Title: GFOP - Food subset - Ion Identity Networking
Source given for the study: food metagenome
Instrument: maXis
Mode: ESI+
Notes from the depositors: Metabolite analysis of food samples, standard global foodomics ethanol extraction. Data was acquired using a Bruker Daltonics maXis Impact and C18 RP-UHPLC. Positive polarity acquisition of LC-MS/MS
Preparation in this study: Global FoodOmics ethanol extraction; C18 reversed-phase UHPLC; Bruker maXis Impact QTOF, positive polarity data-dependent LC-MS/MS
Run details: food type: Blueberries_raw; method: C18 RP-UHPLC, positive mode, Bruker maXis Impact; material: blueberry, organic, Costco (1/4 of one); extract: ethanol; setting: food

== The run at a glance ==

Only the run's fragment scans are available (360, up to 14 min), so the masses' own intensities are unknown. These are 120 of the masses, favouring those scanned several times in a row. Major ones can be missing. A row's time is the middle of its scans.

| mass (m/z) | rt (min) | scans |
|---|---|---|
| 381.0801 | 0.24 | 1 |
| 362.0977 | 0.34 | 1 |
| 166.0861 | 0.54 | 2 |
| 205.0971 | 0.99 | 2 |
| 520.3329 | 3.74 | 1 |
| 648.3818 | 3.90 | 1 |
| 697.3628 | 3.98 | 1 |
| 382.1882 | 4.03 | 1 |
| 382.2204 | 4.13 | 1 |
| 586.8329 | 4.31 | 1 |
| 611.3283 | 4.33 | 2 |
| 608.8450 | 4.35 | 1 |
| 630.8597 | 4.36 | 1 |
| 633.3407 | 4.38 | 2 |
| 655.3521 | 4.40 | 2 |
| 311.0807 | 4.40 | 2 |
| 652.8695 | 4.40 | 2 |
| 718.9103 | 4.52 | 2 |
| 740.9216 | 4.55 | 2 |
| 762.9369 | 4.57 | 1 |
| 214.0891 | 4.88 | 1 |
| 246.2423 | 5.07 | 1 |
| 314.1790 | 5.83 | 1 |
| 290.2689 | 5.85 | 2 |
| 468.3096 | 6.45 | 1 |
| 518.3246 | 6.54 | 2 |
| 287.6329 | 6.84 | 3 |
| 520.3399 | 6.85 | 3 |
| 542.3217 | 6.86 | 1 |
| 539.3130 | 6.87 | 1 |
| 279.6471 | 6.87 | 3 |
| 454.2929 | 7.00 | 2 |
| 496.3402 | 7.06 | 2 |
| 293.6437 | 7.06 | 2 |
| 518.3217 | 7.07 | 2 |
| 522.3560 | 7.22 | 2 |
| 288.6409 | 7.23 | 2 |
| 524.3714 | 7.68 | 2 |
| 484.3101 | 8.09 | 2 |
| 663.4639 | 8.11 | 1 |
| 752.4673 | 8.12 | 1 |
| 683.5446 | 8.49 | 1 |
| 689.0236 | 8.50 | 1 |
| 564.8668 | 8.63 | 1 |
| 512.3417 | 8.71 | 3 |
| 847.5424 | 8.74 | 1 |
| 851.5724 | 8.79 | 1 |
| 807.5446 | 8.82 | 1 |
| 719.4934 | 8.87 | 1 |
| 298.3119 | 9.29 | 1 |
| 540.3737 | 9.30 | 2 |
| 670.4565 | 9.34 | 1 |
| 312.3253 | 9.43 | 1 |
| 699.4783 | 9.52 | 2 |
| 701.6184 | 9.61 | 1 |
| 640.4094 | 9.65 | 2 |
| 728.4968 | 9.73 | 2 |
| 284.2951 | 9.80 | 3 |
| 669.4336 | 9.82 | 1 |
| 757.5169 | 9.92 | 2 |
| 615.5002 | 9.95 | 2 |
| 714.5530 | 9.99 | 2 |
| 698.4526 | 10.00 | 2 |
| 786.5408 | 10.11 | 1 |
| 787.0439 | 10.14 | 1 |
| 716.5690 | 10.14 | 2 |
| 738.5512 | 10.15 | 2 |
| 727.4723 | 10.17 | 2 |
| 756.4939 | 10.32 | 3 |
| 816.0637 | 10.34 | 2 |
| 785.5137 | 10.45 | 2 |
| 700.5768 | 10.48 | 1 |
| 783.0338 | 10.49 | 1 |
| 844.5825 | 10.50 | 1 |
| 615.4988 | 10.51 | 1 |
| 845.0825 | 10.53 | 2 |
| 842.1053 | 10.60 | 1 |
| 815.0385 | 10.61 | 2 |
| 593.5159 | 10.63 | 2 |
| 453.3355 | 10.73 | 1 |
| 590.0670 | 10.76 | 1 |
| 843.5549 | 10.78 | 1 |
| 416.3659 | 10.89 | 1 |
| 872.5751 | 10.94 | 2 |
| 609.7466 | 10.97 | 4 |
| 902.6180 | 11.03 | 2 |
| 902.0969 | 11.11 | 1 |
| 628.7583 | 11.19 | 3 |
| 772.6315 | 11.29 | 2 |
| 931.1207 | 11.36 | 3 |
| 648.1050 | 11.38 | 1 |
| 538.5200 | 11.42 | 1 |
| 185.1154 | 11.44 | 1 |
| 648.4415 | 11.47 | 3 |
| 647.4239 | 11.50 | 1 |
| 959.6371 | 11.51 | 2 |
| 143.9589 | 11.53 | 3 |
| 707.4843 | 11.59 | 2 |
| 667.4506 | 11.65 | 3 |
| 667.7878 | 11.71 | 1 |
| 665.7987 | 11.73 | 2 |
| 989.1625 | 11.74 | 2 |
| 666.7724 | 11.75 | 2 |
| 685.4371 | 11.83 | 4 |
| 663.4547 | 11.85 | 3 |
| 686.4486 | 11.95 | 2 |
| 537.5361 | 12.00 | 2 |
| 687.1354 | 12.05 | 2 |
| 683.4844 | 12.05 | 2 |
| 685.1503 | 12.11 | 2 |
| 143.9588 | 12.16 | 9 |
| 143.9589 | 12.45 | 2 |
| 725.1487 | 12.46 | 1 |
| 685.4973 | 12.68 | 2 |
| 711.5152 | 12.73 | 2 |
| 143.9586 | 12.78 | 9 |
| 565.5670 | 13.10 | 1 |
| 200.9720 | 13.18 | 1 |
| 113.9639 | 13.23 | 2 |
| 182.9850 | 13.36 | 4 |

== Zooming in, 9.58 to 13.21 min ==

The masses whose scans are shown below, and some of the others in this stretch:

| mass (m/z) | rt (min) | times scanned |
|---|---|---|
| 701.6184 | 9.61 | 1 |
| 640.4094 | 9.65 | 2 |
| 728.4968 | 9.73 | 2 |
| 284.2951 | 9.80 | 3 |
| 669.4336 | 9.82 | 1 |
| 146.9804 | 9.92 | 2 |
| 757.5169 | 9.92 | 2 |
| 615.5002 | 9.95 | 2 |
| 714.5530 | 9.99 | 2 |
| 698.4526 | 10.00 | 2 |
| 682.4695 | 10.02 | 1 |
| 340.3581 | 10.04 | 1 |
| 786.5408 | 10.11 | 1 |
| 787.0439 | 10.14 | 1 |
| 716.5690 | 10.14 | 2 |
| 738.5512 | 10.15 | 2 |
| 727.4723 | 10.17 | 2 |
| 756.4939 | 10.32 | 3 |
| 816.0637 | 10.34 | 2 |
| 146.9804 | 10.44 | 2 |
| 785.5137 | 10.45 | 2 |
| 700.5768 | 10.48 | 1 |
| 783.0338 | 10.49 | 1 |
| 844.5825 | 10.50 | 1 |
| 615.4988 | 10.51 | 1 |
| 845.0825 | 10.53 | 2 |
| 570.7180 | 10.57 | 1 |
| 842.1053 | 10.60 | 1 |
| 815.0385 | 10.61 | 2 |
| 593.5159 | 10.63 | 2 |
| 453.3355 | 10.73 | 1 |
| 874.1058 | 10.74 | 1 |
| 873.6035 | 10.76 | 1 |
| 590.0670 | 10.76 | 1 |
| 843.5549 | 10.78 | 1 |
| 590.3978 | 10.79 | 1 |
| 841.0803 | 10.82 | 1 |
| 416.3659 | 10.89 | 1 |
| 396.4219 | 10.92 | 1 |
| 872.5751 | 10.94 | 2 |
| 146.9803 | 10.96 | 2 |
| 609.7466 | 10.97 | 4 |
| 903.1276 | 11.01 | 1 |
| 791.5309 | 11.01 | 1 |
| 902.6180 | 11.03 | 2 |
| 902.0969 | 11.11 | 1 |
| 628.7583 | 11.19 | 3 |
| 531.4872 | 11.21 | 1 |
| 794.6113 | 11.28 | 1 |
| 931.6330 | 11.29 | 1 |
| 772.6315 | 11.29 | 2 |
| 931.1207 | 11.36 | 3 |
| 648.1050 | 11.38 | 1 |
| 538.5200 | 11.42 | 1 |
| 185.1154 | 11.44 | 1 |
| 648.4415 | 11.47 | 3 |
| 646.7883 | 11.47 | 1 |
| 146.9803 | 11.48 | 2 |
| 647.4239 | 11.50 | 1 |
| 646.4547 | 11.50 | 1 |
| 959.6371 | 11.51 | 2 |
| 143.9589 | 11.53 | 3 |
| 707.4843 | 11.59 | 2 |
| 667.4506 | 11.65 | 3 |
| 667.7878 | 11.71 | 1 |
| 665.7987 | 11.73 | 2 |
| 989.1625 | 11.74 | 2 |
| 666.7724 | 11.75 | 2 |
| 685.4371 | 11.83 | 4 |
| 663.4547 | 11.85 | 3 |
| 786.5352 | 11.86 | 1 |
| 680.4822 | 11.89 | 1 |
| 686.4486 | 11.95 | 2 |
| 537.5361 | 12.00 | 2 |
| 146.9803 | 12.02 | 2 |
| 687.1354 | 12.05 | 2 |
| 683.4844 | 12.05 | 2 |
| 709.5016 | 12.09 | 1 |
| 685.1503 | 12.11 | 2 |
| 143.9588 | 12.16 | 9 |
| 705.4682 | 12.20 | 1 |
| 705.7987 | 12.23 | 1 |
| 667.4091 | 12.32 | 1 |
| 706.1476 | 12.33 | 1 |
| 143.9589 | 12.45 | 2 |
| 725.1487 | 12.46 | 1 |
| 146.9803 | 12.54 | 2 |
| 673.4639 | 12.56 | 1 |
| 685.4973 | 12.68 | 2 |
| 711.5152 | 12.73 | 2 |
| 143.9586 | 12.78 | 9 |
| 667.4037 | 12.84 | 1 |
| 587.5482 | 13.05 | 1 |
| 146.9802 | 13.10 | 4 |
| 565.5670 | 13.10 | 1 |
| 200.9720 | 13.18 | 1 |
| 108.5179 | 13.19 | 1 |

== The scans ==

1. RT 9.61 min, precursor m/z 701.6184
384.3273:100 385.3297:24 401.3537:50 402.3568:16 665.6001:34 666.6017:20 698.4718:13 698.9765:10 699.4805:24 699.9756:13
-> Best ion formula, uncertain: C44H81N2O4+. Confidence 0.67. Likely class: Fatty Acyls.
Peak formulas, by exact mass: 384.3273 = C26H42NO+; 401.3537 = C26H45N2O+; 665.6001 = C44H77N2O2+ (loss of 2 H2O)
Chance of each structure for C44H80N2O4 [M+H]+: CCCCCCC(O)CCCCCCCCCCC(=O)NCc1cccc(CNC(=O)CCCCCCCCCCC(O)CCCCCC)c1: 28%; CCCCCCC(O)CCCCCCCCCCC(=O)NCc1ccc(CNC(=O)CCCCCCCCCCC(O)CCCCCC)cc1: 17%; CCCCCCCC(O)CCCCCCCCCC(=O)NCc1cccc(CNC(=O)CCCCCCCCCC(O)CCCCCCC)c1: 3%; none of these: 52%

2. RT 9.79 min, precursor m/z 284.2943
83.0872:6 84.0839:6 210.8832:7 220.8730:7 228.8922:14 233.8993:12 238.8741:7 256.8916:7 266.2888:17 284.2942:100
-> The ion is C18H38NO+. A better scan would help confirm this.

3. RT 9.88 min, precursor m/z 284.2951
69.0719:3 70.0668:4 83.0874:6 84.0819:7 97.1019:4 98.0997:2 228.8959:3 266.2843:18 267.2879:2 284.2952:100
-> The ion is C18H38NO+. A better scan would help confirm this.

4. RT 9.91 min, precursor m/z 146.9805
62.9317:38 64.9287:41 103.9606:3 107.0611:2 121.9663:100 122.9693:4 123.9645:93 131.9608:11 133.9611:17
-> Likely inorganic or metal-containing ion. Confidence 0.80.

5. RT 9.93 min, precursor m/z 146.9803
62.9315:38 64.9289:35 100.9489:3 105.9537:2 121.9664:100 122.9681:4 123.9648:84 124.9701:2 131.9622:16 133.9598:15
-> Likely inorganic or metal-containing ion. Confidence 0.80.

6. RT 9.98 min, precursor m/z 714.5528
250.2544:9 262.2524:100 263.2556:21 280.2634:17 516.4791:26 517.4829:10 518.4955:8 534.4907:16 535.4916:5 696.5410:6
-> Tentatively the lipid HexCer 34:2;O3 (C40H75NO9, [M+H]+). Confidence 0.53.
Peak formulas, by exact mass: 250.2544 = C17H32N+; 262.2524 = C18H32N+; 280.2634 = C18H34NO+; 516.4791 = C34H62NO2+; 518.4955 = C34H64NO2+; 534.4907 = C34H64NO3+; 696.5410 = C40H74NO8+ (loss of H2O)

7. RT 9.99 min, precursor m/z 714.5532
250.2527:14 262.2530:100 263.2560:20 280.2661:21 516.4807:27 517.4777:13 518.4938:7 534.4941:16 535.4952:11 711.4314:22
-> Tentatively the lipid HexCer 34:2;O3 (C40H75NO9, [M+H]+). Confidence 0.52.
Peak formulas, by exact mass: 250.2527 = C17H32N+; 262.2530 = C18H32N+; 516.4807 = C34H62NO2+; 517.4777 = C38H61+; 518.4938 = C34H64NO2+

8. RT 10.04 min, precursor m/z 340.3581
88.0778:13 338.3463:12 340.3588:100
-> The ion is C22H46NO+. A better scan would help confirm this.

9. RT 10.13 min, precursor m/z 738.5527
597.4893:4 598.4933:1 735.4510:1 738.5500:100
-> Best ion formula, uncertain: C40H77NNaO9+. This ion alone may not settle the call. Confidence 0.79.
Peak formulas, by exact mass: 597.4893 = C39H65O4+; 738.5500 = C40H77NNaO9+ precursor

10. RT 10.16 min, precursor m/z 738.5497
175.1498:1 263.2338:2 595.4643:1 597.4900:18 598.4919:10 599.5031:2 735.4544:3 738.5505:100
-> Best ion formula, uncertain: C40H77NNaO9+. This ion alone may not settle the call. Confidence 0.86.
Peak formulas, by exact mass: 263.2338 = C16H32NaO+; 597.4900 = C39H65O4+; 738.5505 = C40H77NNaO9+ precursor

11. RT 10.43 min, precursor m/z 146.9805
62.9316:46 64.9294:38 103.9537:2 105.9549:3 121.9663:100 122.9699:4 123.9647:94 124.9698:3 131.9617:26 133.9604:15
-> Likely inorganic or metal-containing ion. Confidence 0.80.

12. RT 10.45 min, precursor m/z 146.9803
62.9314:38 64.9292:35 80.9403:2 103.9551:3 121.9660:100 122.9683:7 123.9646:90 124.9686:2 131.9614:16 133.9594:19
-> Likely inorganic or metal-containing ion. Confidence 0.80.

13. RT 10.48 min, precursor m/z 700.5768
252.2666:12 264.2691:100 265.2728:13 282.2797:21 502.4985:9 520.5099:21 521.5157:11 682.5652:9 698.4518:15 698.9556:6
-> Tentatively the lipid HexCer 34:1;O2 (C40H77NO8, [M+H]+). Confidence 0.61.
Peak formulas, by exact mass: 264.2691 = C18H34N+; 282.2797 = C18H36NO+; 502.4985 = C34H64NO+; 520.5099 = C34H66NO2+; 682.5652 = C40H76NO7+ (loss of H2O)

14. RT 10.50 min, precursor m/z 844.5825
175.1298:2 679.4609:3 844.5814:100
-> Best ion formula, uncertain: C49H83NO8P+. A better scan would help confirm this.

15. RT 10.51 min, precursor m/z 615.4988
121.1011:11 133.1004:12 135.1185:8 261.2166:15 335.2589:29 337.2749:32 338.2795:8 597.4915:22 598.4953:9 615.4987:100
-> The ion is C39H67O5+. A better scan would help confirm this.

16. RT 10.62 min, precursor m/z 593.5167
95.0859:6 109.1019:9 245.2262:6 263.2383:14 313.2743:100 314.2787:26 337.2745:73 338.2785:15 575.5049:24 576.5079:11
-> Best ion formula, uncertain: C37H69O5+.
Peak formulas, by exact mass: 95.0859 = C7H11+; 109.1019 = C8H13+; 245.2262 = C18H29+; 263.2383 = C18H31O+; 313.2743 = C19H37O3+; 337.2745 = C21H37O3+; 575.5049 = C37H67O4+ (loss of H2O)

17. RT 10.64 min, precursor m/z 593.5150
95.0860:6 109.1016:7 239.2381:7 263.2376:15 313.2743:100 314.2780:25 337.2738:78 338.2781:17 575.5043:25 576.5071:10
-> Best ion formula, uncertain: C37H69O5+.
Peak formulas, by exact mass: 95.0860 = C7H11+; 109.1016 = C8H13+; 239.2381 = C16H31O+; 263.2376 = C18H31O+; 313.2743 = C19H37O3+; 337.2738 = C21H37O3+; 575.5043 = C37H67O4+ (loss of H2O)

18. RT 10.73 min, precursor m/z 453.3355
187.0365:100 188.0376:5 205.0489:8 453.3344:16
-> Best ion formula, uncertain: C28H46NaO3+. Confidence 0.58.
Peak formulas, by exact mass: 187.0365 = C9H8NaO3+; 453.3344 = C28H46NaO3+ precursor
Chance of each structure for C28H46O3 [M+Na]+: Cc1c(O)cc2c(c1C=O)OC(C)(CCCC(C)CCCC(C)CCCC(C)C)CC2: 11%; Cc1cc(O)c(C=O)c2c1OC(C)(CCCC(C)CCCC(C)CCCC(C)C)CC2: 10%; CC(=O)c1c(O)ccc2c1OC(C)(CCCC(C)CCCC(C)CCCC(C)C)CC2: 6%; CC(=O)c1cc2c(cc1O)OC(C)(CCCC(C)CCCC(C)CCCC(C)C)CC2: 4%; none of these: 69%

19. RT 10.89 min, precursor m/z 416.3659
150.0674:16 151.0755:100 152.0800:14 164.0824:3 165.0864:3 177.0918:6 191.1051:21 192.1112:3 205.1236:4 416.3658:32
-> Formula candidates: C24H51NO2P+ 0.09.

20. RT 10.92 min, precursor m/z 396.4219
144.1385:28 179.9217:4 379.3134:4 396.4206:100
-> Best ion formula, uncertain: C26H54NO+. A better scan would help confirm this. Confidence 0.88.
Peak formulas, by exact mass: 144.1385 = C8H18NO+; 396.4206 = C26H54NO+ precursor
Chance of each structure for C26H53NO [M+H]+: N-octadecyloctanamide, CCCCCCCCCCCCCCCCCCNC(=O)CCCCCCC: 25%; 2,3-dimethyl-N-octadecylhexanamide, CCCCCCCCCCCCCCCCCCNC(=O)C(C)C(C)CCC: 8%; none of these: 67%

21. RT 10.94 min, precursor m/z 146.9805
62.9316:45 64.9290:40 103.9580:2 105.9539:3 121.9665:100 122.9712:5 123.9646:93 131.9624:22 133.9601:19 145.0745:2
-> Likely inorganic or metal-containing ion. Confidence 0.80.

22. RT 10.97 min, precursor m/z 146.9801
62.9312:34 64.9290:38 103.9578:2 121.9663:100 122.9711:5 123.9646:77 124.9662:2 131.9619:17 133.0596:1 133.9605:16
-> Likely inorganic or metal-containing ion. Confidence 0.80.

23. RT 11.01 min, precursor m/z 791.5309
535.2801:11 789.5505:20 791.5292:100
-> Best ion formula, uncertain: C45H75O11+. A better scan would help confirm this.

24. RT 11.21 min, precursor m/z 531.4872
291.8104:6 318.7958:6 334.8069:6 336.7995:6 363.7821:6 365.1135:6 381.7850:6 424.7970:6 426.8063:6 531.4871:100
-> The ion is C32H64N2NaO2+. This ion alone may not settle the call.

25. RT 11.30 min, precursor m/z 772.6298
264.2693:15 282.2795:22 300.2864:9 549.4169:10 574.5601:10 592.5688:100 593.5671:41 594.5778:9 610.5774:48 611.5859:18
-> Likely formula C44H85NO9 ([M+H]+, ion C44H86NO9+). Confidence 0.99. Likely class: Sphingolipids.
Peak formulas, by exact mass: 264.2693 = C18H34N+; 282.2795 = C18H36NO+; 592.5688 = C38H74NO3+; 593.5671 = C42H73O+; 610.5774 = C38H76NO4+

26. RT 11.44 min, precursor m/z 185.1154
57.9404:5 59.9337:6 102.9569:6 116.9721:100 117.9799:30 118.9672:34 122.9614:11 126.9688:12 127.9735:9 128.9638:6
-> Likely inorganic or metal-containing ion. Confidence 0.80.

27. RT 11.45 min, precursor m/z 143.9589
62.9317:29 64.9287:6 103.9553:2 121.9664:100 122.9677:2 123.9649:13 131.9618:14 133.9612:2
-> Likely inorganic or metal-containing ion. Confidence 0.80.

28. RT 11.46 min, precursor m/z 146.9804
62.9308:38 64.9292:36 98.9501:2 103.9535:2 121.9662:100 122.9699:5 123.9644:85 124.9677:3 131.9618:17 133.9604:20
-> Likely inorganic or metal-containing ion. Confidence 0.80.

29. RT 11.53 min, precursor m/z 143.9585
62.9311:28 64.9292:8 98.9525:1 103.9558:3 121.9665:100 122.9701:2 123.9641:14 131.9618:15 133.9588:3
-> Likely inorganic or metal-containing ion. Confidence 0.80.

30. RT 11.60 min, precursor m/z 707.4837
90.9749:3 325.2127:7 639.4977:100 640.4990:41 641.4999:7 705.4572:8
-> Formula candidates: C41H72O5PS+ 0.10.

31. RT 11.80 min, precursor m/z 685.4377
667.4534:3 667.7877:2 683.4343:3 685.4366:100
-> The ion is C42H63NaO4P+. This ion alone may not settle the call.

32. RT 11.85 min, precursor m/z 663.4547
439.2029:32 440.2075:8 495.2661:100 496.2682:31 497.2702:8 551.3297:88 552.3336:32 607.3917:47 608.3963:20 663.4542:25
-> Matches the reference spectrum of Tris(2,4-di-tert-butylphenyl)phosphate. Formula C42H63O4P, ion [M+H]+, structure CC(C)(C)c1ccc(OP(=O)(Oc2ccc(C(C)(C)C)cc2C(C)(C)C)Oc2ccc(C(C)(C)C)cc2C(C)(C)C)c(C(C)(C)C)c1. (Organic acids and derivatives / Organic phosphoric acids and derivatives).
Peak formulas, by exact mass: 439.2029 = C26H32O4P+; 495.2661 = C30H40O4P+; 551.3297 = C34H48O4P+; 607.3917 = C38H56O4P+ (loss of C4H8); 663.4542 = C42H64O4P+ precursor

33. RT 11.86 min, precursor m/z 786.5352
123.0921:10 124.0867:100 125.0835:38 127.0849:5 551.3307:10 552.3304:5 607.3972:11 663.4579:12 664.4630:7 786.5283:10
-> No annotation.

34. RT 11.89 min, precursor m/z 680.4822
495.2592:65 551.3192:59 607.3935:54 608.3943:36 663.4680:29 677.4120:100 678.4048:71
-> Elutes with scan 32, and the two masses fit one molecule, C42H63O4P, as [M+H]+ there and [M+NH4]+ here. So this ion is probably C42H67NO4P+.

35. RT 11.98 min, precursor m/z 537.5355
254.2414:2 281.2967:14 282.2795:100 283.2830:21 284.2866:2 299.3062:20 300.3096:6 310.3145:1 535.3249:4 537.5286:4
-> [M+H]+ of C34H68N2O2; a weak lead is N-[2-(hexadecanoylamino)ethyl]hexadecanamide, CCCCCCCCCCCCCCCC(=O)NCCNC(=O)CCCCCCCCCCCCCCC or something close to it. Confidence 0.68. Likely class: Fatty Acyls.
Peak formulas, by exact mass: 281.2967 = C18H37N2+; 282.2795 = C18H36NO+; 299.3062 = C18H39N2O+

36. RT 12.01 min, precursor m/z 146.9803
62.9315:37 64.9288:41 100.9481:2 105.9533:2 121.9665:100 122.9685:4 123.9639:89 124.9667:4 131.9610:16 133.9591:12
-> Likely inorganic or metal-containing ion. Confidence 0.80.

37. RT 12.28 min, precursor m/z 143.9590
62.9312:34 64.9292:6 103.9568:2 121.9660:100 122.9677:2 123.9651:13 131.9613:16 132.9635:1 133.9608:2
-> Likely inorganic or metal-containing ion. Confidence 0.80.

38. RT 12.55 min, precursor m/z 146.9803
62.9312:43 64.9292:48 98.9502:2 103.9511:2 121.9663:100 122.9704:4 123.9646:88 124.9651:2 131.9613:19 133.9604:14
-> Likely inorganic or metal-containing ion. Confidence 0.80.

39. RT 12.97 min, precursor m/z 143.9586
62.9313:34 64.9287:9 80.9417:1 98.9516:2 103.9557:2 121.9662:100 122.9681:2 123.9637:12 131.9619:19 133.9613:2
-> Likely inorganic or metal-containing ion. Confidence 0.80.

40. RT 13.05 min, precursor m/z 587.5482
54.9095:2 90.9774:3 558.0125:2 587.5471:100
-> The ion is C36H72N2NaO2+. This ion alone may not settle the call.

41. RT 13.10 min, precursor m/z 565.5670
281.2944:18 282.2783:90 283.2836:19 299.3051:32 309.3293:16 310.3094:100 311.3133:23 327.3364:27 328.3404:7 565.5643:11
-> Best ion formula, uncertain: C36H73N2O2+. The call may need more than this one scan.

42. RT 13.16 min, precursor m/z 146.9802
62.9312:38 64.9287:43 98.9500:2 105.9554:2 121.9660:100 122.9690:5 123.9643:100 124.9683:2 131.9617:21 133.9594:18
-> Likely inorganic or metal-containing ion. Confidence 0.80.

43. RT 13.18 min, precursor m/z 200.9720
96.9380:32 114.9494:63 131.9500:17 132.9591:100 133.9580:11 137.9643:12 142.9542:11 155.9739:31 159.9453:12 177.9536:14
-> Likely inorganic or metal-containing ion. Confidence 0.80.

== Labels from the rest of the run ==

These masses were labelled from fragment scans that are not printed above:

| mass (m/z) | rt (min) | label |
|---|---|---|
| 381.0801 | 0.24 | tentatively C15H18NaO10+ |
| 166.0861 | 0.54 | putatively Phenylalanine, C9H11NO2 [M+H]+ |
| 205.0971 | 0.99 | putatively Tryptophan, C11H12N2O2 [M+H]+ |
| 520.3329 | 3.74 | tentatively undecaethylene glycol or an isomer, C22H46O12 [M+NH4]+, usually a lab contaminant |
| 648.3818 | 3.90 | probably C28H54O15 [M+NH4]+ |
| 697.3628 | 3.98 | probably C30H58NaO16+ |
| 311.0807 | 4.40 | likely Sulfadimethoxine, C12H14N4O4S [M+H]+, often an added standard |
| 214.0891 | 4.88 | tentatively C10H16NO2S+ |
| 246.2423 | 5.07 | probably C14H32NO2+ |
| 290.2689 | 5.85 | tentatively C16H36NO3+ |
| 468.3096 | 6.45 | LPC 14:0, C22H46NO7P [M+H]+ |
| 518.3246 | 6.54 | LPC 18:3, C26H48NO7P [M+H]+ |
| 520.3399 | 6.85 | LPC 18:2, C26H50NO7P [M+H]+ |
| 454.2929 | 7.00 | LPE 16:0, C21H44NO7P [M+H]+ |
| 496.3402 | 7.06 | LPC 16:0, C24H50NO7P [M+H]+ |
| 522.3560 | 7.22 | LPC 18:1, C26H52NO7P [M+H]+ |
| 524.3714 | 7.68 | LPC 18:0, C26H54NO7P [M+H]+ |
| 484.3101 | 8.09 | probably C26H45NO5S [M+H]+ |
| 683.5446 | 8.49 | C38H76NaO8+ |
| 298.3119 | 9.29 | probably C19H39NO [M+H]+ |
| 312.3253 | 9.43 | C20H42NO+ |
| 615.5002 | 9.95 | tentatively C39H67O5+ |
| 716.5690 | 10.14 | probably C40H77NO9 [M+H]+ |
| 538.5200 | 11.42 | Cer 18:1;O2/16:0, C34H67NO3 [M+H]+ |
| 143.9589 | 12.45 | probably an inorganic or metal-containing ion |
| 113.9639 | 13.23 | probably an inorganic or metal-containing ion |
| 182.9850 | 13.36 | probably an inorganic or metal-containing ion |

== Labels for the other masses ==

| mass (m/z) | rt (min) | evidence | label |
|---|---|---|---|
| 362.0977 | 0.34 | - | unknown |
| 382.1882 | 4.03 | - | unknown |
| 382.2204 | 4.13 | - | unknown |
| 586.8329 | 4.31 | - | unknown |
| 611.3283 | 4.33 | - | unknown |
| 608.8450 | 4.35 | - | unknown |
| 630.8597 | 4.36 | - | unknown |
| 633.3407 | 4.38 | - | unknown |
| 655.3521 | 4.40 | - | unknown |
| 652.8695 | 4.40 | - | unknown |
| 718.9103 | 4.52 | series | likely an ethoxylated polymer, one of a series with steps of C2H4O |
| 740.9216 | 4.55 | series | likely an ethoxylated polymer, one of a series with steps of C2H4O |
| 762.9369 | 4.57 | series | likely an ethoxylated polymer, one of a series with steps of C2H4O |
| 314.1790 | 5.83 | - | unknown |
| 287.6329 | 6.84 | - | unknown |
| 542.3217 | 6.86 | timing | probably [M+Na]+ of the molecule that gives 520.3399 (LPC 18:2) |
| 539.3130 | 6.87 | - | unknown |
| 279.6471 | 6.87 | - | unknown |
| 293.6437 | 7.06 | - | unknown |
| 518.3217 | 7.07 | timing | probably [M+Na]+ of the molecule that gives 496.3402 (LPC 16:0) |
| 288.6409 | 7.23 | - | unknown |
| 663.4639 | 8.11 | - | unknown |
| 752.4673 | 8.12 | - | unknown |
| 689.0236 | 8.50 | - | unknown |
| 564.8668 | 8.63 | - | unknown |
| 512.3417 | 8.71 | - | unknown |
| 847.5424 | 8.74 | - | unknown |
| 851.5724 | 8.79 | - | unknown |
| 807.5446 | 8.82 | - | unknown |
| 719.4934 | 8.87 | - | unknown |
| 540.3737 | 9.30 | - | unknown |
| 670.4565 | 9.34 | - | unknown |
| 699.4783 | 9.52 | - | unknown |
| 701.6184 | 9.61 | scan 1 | tentatively C44H81N2O4+ |
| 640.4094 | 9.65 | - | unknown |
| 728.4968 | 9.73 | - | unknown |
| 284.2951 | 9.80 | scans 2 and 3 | probably C18H38NO+ |
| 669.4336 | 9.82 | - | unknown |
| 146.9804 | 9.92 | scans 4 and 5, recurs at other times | probably an inorganic or metal-containing ion (perhaps background, or a peak's tail) |
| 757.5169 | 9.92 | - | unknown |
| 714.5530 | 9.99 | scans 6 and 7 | tentatively HexCer 34:2;O3, C40H75NO9 [M+H]+ |
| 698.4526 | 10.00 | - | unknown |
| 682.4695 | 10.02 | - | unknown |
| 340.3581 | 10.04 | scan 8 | probably C22H46NO+ |
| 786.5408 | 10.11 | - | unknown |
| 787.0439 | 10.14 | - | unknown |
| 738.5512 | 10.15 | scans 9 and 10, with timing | probably [M+Na]+ of the molecule that gives 716.5690 (C40H77NO9) |
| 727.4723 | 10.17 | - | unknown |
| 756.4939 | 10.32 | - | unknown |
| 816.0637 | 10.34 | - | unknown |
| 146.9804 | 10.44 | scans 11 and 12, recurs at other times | probably an inorganic or metal-containing ion (perhaps background, or a peak's tail) |
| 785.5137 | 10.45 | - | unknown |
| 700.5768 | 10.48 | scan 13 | tentatively HexCer 34:1;O2, C40H77NO8 [M+H]+ |
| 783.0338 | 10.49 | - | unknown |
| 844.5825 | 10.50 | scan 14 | tentatively C49H83NO8P+ |
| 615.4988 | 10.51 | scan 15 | probably C39H67O5+ |
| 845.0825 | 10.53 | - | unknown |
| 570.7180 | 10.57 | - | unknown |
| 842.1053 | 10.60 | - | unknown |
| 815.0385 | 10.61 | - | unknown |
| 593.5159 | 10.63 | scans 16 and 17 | tentatively C37H69O5+ |
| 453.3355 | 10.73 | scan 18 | tentatively C28H46NaO3+ |
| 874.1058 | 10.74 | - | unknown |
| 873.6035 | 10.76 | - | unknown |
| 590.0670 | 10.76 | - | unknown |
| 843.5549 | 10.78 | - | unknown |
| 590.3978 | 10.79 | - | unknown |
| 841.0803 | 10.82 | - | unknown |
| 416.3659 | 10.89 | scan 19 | unknown |
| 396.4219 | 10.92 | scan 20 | tentatively C26H54NO+ |
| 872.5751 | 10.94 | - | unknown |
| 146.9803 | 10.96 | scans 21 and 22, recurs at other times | probably an inorganic or metal-containing ion (perhaps background, or a peak's tail) |
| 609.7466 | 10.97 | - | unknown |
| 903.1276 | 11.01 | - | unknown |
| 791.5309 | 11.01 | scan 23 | tentatively C45H75O11+ |
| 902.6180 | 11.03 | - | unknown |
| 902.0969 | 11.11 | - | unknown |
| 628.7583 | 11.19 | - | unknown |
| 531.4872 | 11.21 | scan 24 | probably C32H64N2NaO2+ |
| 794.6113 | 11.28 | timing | probably [M+Na]+ of the molecule that gives 772.6315 (C44H85NO9) |
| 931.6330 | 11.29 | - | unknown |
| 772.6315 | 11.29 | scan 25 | probably C44H85NO9 [M+H]+ |
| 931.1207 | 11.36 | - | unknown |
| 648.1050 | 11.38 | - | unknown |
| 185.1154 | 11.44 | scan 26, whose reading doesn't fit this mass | unknown |
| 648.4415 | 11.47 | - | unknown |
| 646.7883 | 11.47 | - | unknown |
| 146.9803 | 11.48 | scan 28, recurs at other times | probably an inorganic or metal-containing ion (perhaps background, or a peak's tail) |
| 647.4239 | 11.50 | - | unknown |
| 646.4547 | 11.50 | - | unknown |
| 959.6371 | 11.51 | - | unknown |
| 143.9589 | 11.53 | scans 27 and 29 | probably an inorganic or metal-containing ion |
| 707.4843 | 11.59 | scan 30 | unknown |
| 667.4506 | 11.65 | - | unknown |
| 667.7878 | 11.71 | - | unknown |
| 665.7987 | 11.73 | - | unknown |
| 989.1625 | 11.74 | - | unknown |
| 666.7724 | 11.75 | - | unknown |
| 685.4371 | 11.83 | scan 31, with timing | probably [M+Na]+ of the molecule that gives 663.4547 (putatively Tris(2,4-di-tert-butylphenyl)phosphate), usually a lab contaminant |
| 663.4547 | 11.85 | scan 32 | putatively Tris(2,4-di-tert-butylphenyl)phosphate, C42H63O4P [M+H]+, usually a lab contaminant |
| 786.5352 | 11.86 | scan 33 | unknown |
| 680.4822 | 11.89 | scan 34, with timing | probably [M+NH4]+ of the molecule that gives 663.4547 (putatively Tris(2,4-di-tert-butylphenyl)phosphate), usually a lab contaminant |
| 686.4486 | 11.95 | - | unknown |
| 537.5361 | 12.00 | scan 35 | tentatively N-[2-(hexadecanoylamino)ethyl]hexadecanamide or an isomer, C34H68N2O2 [M+H]+, usually a lab contaminant |
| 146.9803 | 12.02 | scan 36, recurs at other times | probably an inorganic or metal-containing ion (perhaps background, or a peak's tail) |
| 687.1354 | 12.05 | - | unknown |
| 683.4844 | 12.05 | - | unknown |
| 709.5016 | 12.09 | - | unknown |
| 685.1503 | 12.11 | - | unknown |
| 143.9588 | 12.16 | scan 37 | probably an inorganic or metal-containing ion |
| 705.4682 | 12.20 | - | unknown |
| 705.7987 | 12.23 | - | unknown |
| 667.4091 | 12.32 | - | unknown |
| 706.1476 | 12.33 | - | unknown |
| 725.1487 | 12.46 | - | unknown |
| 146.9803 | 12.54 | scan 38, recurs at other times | probably an inorganic or metal-containing ion (perhaps background, or a peak's tail) |
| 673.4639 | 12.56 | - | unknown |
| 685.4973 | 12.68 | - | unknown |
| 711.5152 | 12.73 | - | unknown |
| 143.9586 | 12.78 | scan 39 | probably an inorganic or metal-containing ion |
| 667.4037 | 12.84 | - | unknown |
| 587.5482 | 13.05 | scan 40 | probably C36H72N2NaO2+ |
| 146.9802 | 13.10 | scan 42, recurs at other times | probably an inorganic or metal-containing ion (perhaps background, or a peak's tail) |
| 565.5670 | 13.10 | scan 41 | tentatively C36H73N2O2+ |
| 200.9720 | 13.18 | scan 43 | probably an inorganic or metal-containing ion |
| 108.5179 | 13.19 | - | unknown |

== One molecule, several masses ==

- At 6.85 min, 2 masses probably come from one molecule, LPC 18:2 (C26H50NO7P): 520.3399 [M+H]+ and 542.3217 [M+Na]+.
- At 7.06 min, 2 masses probably come from one molecule, LPC 16:0 (C24H50NO7P): 496.3402 [M+H]+ and 518.3217 [M+Na]+.
- At 10.14 min, 2 masses probably come from one molecule, C40H77NO9: 716.5690 [M+H]+ and 738.5512 [M+Na]+.
- At 11.29 min, 2 masses probably come from one molecule, C44H85NO9: 772.6315 [M+H]+ and 794.6113 [M+Na]+.
- At 11.85 min, 3 masses probably come from one molecule, putatively Tris(2,4-di-tert-butylphenyl)phosphate (C42H63O4P), usually a lab contaminant: 663.4547 [M+H]+, 685.4371 [M+Na]+ and 680.4822 [M+NH4]+.